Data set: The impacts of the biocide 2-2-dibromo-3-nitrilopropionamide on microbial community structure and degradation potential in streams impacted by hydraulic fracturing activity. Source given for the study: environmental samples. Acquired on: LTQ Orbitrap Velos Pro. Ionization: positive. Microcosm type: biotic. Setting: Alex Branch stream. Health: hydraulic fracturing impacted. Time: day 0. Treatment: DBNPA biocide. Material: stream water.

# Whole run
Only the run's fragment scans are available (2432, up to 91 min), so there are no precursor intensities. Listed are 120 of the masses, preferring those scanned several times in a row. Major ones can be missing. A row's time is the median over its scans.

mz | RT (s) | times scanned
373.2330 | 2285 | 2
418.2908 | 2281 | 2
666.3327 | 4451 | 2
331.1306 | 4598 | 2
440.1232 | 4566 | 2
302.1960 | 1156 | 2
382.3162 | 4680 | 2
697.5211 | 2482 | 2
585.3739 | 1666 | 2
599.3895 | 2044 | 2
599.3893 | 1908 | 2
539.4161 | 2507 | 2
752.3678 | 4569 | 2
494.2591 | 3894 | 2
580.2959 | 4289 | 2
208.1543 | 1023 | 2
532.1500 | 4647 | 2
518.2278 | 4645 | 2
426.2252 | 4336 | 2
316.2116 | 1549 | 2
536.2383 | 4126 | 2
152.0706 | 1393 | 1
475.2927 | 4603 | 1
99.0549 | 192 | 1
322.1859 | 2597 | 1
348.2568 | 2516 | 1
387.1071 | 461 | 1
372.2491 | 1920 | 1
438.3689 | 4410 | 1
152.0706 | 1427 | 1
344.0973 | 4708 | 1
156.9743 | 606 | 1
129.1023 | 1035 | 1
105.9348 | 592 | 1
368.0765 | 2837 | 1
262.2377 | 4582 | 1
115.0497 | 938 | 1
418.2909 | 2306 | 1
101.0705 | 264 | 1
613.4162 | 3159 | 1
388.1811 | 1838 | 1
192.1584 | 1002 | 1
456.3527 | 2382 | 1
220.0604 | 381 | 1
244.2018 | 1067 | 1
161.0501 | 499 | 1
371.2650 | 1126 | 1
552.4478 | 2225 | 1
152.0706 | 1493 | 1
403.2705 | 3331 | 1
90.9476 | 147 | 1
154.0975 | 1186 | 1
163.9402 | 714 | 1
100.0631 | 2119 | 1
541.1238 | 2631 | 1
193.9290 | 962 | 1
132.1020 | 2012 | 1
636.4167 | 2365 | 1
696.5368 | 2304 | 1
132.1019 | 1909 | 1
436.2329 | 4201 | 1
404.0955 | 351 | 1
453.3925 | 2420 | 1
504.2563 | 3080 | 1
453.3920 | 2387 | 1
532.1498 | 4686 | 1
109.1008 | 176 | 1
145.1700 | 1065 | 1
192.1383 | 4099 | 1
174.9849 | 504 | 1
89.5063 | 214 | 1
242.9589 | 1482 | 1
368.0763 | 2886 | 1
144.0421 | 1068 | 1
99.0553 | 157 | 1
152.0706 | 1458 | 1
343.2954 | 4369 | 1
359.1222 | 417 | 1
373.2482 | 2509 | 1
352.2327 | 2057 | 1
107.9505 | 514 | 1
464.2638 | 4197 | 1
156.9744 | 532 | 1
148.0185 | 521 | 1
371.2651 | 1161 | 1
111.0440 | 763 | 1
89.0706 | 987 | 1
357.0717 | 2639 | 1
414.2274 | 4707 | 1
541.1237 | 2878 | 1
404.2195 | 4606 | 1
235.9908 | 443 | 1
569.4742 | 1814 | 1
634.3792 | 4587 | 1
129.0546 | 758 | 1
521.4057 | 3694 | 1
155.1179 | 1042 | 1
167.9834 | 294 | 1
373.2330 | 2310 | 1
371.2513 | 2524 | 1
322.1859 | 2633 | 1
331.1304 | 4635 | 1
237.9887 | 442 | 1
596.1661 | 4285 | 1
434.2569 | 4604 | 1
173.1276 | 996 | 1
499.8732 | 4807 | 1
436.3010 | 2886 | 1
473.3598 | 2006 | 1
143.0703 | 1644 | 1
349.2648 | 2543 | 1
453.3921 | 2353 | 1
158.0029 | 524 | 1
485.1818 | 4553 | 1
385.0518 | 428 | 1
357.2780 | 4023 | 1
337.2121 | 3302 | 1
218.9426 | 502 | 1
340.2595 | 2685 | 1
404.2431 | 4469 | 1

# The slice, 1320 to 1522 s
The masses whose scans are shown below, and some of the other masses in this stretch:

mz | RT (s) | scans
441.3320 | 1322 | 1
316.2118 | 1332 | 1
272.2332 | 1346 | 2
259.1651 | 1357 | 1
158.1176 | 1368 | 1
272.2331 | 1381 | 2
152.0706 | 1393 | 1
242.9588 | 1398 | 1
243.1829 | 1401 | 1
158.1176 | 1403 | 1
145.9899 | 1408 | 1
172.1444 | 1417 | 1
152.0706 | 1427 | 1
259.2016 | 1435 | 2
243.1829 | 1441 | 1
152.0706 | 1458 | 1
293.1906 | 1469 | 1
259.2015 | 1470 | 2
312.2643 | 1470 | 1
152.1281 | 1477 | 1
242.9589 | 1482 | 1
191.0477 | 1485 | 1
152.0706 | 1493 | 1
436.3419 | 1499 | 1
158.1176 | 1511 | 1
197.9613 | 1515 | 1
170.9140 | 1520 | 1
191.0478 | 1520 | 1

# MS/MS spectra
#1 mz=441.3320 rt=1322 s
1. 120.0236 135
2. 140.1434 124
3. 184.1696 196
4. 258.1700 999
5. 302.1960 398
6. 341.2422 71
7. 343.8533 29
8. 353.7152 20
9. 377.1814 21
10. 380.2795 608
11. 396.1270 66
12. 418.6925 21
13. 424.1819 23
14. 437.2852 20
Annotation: Low-mass fragments fit 140.1434 C9H18N+. Formula candidates: C24H45N2O5+ 0.41.

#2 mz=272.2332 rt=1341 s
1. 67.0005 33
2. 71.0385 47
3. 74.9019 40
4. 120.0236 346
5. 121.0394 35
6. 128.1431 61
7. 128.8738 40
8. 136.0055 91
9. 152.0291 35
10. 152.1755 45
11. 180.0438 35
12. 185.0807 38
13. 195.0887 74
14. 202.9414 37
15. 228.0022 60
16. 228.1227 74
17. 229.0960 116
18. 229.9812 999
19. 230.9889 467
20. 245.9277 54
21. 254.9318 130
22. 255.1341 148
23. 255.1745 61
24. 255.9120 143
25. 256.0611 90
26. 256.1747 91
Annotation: Ion formula probably C14H30N3O2+. This scan alone may not settle the call. Some main peaks are unassigned, so the spectrum may be mixed.

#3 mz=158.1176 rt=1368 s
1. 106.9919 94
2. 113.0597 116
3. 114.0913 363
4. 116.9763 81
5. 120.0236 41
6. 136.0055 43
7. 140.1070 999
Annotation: C8H16NO2+; most likely C8H15NO2 as [M+H]+. No structure assigned. (p = 0.89).
Peak assignments: 113.0597 = C6H9O2+ | 114.0913 = C6H12NO+ | 140.1070 = C8H14NO+

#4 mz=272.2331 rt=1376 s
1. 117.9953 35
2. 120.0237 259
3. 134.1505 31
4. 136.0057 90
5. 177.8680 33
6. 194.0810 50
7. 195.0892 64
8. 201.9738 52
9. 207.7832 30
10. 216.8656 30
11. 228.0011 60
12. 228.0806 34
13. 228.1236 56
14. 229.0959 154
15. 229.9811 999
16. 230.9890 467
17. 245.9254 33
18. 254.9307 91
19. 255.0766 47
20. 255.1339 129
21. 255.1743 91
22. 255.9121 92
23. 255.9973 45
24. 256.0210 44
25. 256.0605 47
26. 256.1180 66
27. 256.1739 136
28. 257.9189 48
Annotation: Ion formula probably C14H30N3O2+. This scan alone may not settle the call. Some main peaks are unassigned, so the spectrum may be mixed.

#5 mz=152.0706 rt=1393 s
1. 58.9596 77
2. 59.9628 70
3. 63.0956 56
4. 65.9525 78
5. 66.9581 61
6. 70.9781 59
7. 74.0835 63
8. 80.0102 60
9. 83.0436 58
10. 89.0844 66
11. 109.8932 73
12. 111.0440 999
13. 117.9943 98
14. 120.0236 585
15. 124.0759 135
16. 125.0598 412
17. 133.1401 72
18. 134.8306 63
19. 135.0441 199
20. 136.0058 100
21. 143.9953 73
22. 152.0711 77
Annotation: Ion formula probably C8H10NO2+. The call may need more than this one scan. (p = 0.69).
Peak assignments: 111.0440 = C6H7O2+ | 124.0759 = C7H10NO+ | 125.0598 = C7H9O2+ | 135.0441 = C8H7O2+ | 152.0711 = C8H10NO2+ precursor

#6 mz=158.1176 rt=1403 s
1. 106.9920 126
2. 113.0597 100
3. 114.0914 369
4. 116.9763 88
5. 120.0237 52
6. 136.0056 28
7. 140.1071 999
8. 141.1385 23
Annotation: C8H16NO2+; most likely C8H15NO2 as [M+H]+. No structure assigned. (p = 0.89).
Peak assignments: 113.0597 = C6H9O2+ | 114.0914 = C6H12NO+ | 140.1071 = C8H14NO+

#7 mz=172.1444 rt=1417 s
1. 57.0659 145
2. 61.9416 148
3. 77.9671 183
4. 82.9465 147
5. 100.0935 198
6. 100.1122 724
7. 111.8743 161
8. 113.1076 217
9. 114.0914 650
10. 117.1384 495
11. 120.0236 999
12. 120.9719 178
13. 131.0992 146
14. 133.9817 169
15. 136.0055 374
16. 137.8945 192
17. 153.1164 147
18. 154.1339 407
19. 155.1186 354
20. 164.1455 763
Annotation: C8H18N3O+; most likely C8H17N3O as [M+H]+. No structure assigned. Some main peaks are unassigned, so the spectrum may be mixed.

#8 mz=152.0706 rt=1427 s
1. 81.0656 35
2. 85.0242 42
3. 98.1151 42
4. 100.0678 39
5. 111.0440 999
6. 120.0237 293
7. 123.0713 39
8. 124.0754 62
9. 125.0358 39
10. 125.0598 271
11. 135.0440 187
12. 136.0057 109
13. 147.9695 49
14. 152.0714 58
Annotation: Ion formula probably C8H10NO2+. The call may need more than this one scan. (p = 0.57).
Peak assignments: 111.0440 = C6H7O2+ | 124.0754 = C7H10NO+ | 125.0598 = C7H9O2+ | 135.0440 = C8H7O2+ | 152.0714 = C8H10NO2+ precursor

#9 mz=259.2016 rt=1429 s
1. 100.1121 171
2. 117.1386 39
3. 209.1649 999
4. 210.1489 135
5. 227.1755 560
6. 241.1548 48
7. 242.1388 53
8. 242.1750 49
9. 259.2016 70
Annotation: C13H27N2O3+; most likely C13H26N2O3 as [M+H]+. No structure assigned. (p = 0.95). Likely class: Fatty Acyls.
Peak assignments: 100.1121 = C6H14N+ | 209.1649 = C12H21N2O+ | 210.1489 = C12H20NO2+ | 227.1755 = C12H23N2O2+ | 242.1750 = C13H24NO3+ | 259.2016 = C13H27N2O3+ precursor
Chance of each structure for C13H26N2O3 [M+H]+: methyl 6-(6-aminohexylamino)-6-oxohexanoate, COC(=O)CCCCC(=O)NCCCCCCN (0.47) | 7-(6-aminohexylamino)-7-oxoheptanoic acid, NCCCCCCNC(=O)CCCCCC(=O)O (0.09) | something else (0.44)

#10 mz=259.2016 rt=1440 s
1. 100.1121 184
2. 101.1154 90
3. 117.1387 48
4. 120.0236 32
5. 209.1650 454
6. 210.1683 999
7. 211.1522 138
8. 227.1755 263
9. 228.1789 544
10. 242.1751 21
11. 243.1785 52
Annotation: C13H27N2O3+; most likely C13H26N2O3 as [M+H]+. No structure assigned. Some main peaks are unassigned, so the spectrum may be mixed.

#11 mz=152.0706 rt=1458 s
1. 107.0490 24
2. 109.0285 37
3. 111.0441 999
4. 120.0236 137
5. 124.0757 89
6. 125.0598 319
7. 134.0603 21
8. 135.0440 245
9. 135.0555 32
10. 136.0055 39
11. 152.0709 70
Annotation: Ion formula C8H10NO2+; adduct and structure open. (p = 1.00).
Peak assignments: 111.0441 = C6H7O2+ | 124.0757 = C7H10NO+ | 125.0598 = C7H9O2+ | 135.0440 = C8H7O2+ | 152.0709 = C8H10NO2+ precursor

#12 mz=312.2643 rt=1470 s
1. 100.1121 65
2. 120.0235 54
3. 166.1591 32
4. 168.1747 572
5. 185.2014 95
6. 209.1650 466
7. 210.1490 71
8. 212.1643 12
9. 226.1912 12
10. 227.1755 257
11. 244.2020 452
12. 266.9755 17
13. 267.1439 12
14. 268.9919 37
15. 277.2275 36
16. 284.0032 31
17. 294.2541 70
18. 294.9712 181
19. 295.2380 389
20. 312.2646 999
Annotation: C17H34N3O2+; most likely C17H33N3O2 as [M+H]+. No structure assigned. (p = 0.87).
Peak assignments: 100.1121 = C6H14N+ | 166.1591 = C11H20N+ | 168.1747 = C11H22N+ | 185.2014 = C11H25N2+ | 209.1650 = C12H21N2O+ | 210.1490 = C12H20NO2+ | 227.1755 = C12H23N2O2+ | 244.2020 = C12H26N3O2+ | 277.2275 = C17H29N2O+ | 294.2541 = C17H32N3O+ | 295.2380 = C17H31N2O2+ | 312.2646 = C17H34N3O2+ precursor

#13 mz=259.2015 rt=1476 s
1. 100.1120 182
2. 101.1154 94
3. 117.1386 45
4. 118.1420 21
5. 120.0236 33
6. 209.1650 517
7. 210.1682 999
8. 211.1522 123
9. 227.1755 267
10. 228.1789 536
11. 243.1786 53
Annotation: C13H27N2O3+; most likely C13H26N2O3 as [M+H]+. No structure assigned. Some main peaks are unassigned, so the spectrum may be mixed.

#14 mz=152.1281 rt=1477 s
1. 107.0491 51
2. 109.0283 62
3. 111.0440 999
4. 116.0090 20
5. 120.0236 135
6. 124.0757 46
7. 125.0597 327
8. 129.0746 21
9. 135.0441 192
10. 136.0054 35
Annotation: Ion formula probably C6H18NO3+. Another ion of the same compound would help confirm this. Some main peaks are unassigned, so the spectrum may be mixed.

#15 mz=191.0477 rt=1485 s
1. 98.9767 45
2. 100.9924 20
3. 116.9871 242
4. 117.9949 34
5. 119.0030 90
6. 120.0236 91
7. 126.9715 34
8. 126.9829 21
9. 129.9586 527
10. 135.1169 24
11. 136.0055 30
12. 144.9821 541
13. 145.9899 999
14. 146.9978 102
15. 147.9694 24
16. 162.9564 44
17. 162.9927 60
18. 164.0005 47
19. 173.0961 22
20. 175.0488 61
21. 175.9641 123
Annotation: Reads as metal adduct ion. (p = 0.59)

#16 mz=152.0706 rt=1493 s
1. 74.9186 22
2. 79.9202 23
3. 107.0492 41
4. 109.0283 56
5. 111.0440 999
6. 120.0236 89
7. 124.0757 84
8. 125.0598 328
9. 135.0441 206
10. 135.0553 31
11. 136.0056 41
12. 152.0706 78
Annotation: Ion formula C8H10NO2+; adduct and structure open. (p = 1.00).
Peak assignments: 107.0492 = C7H7O+ | 109.0283 = C6H5O2+ | 111.0440 = C6H7O2+ | 124.0757 = C7H10NO+ | 125.0598 = C7H9O2+ | 135.0441 = C8H7O2+ | 152.0706 = C8H10NO2+ precursor

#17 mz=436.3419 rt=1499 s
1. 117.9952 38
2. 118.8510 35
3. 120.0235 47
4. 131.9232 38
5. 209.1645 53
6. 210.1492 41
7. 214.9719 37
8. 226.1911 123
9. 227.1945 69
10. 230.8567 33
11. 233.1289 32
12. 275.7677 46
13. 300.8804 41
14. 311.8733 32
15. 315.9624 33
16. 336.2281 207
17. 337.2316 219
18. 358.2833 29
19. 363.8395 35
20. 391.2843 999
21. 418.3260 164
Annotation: Losses from the precursor: C2H7N to 391.2843. Formula candidates: C26H46NO4+ 0.09.

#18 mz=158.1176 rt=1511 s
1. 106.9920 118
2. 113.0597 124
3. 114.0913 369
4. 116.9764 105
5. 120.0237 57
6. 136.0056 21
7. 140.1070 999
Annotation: C8H16NO2+; most likely C8H15NO2 as [M+H]+. No structure assigned. (p = 0.89).
Peak assignments: 113.0597 = C6H9O2+ | 114.0913 = C6H12NO+ | 140.1070 = C8H14NO+

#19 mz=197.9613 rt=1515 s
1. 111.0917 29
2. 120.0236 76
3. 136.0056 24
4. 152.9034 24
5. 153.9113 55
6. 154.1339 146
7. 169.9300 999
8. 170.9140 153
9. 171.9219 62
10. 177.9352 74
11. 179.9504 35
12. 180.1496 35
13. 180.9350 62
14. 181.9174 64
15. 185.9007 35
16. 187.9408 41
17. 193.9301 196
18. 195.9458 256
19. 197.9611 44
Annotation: Reads as inorganic or metal-containing ion. (p = 0.80)

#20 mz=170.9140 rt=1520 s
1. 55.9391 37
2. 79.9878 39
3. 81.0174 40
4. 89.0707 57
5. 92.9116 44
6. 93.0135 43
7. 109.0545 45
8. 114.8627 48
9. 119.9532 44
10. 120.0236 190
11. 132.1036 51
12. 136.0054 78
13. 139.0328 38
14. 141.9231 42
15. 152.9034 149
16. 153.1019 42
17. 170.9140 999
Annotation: Losses from the precursor: H2O to 152.9034.

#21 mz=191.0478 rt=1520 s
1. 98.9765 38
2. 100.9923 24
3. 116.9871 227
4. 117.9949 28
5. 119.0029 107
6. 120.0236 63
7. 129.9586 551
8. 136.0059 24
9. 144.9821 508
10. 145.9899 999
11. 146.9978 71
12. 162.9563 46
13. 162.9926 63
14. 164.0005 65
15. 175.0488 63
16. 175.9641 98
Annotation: Reads as metal adduct ion. (p = 0.59)

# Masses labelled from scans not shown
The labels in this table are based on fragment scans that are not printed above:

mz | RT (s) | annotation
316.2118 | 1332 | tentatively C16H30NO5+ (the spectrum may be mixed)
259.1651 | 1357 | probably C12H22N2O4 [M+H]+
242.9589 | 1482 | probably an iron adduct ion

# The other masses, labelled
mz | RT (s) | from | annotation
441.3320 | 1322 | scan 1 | unlabelled
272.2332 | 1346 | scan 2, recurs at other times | tentatively C14H30N3O2+ (the spectrum may be mixed) (perhaps background, or a peak's tail)
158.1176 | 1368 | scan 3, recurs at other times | probably C8H15NO2 [M+H]+ (perhaps background, or a peak's tail)
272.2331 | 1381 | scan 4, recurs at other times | tentatively C14H30N3O2+ (the spectrum may be mixed) (perhaps background, or a peak's tail)
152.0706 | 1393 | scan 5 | tentatively C8H10NO2+
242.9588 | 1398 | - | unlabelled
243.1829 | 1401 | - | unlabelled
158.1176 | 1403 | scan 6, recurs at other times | probably C8H15NO2 [M+H]+ (perhaps background, or a peak's tail)
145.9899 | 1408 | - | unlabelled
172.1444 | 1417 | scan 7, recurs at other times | probably C8H17N3O [M+H]+ (the spectrum may be mixed) (perhaps background, or a peak's tail)
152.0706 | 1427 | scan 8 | tentatively C8H10NO2+
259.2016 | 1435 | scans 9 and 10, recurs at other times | probably C13H26N2O3 [M+H]+ (perhaps background, or a peak's tail)
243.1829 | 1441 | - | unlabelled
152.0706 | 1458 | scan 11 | C8H10NO2+
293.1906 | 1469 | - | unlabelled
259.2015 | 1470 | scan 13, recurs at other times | probably C13H26N2O3 [M+H]+ (the spectrum may be mixed) (perhaps background, or a peak's tail)
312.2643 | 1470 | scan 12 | probably C17H33N3O2 [M+H]+
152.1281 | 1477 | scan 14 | tentatively C6H18NO3+ (the spectrum may be mixed)
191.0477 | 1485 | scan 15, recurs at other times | probably a metal adduct ion (perhaps background, or a peak's tail)
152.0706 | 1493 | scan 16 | C8H10NO2+
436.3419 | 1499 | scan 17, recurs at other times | unlabelled (perhaps background, or a peak's tail)
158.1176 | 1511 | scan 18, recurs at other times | probably C8H15NO2 [M+H]+ (perhaps background, or a peak's tail)
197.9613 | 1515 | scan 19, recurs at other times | probably an inorganic or metal-containing ion (perhaps background, or a peak's tail)
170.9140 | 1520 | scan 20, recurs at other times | unlabelled (perhaps background, or a peak's tail)
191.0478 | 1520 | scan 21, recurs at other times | probably a metal adduct ion (perhaps background, or a peak's tail)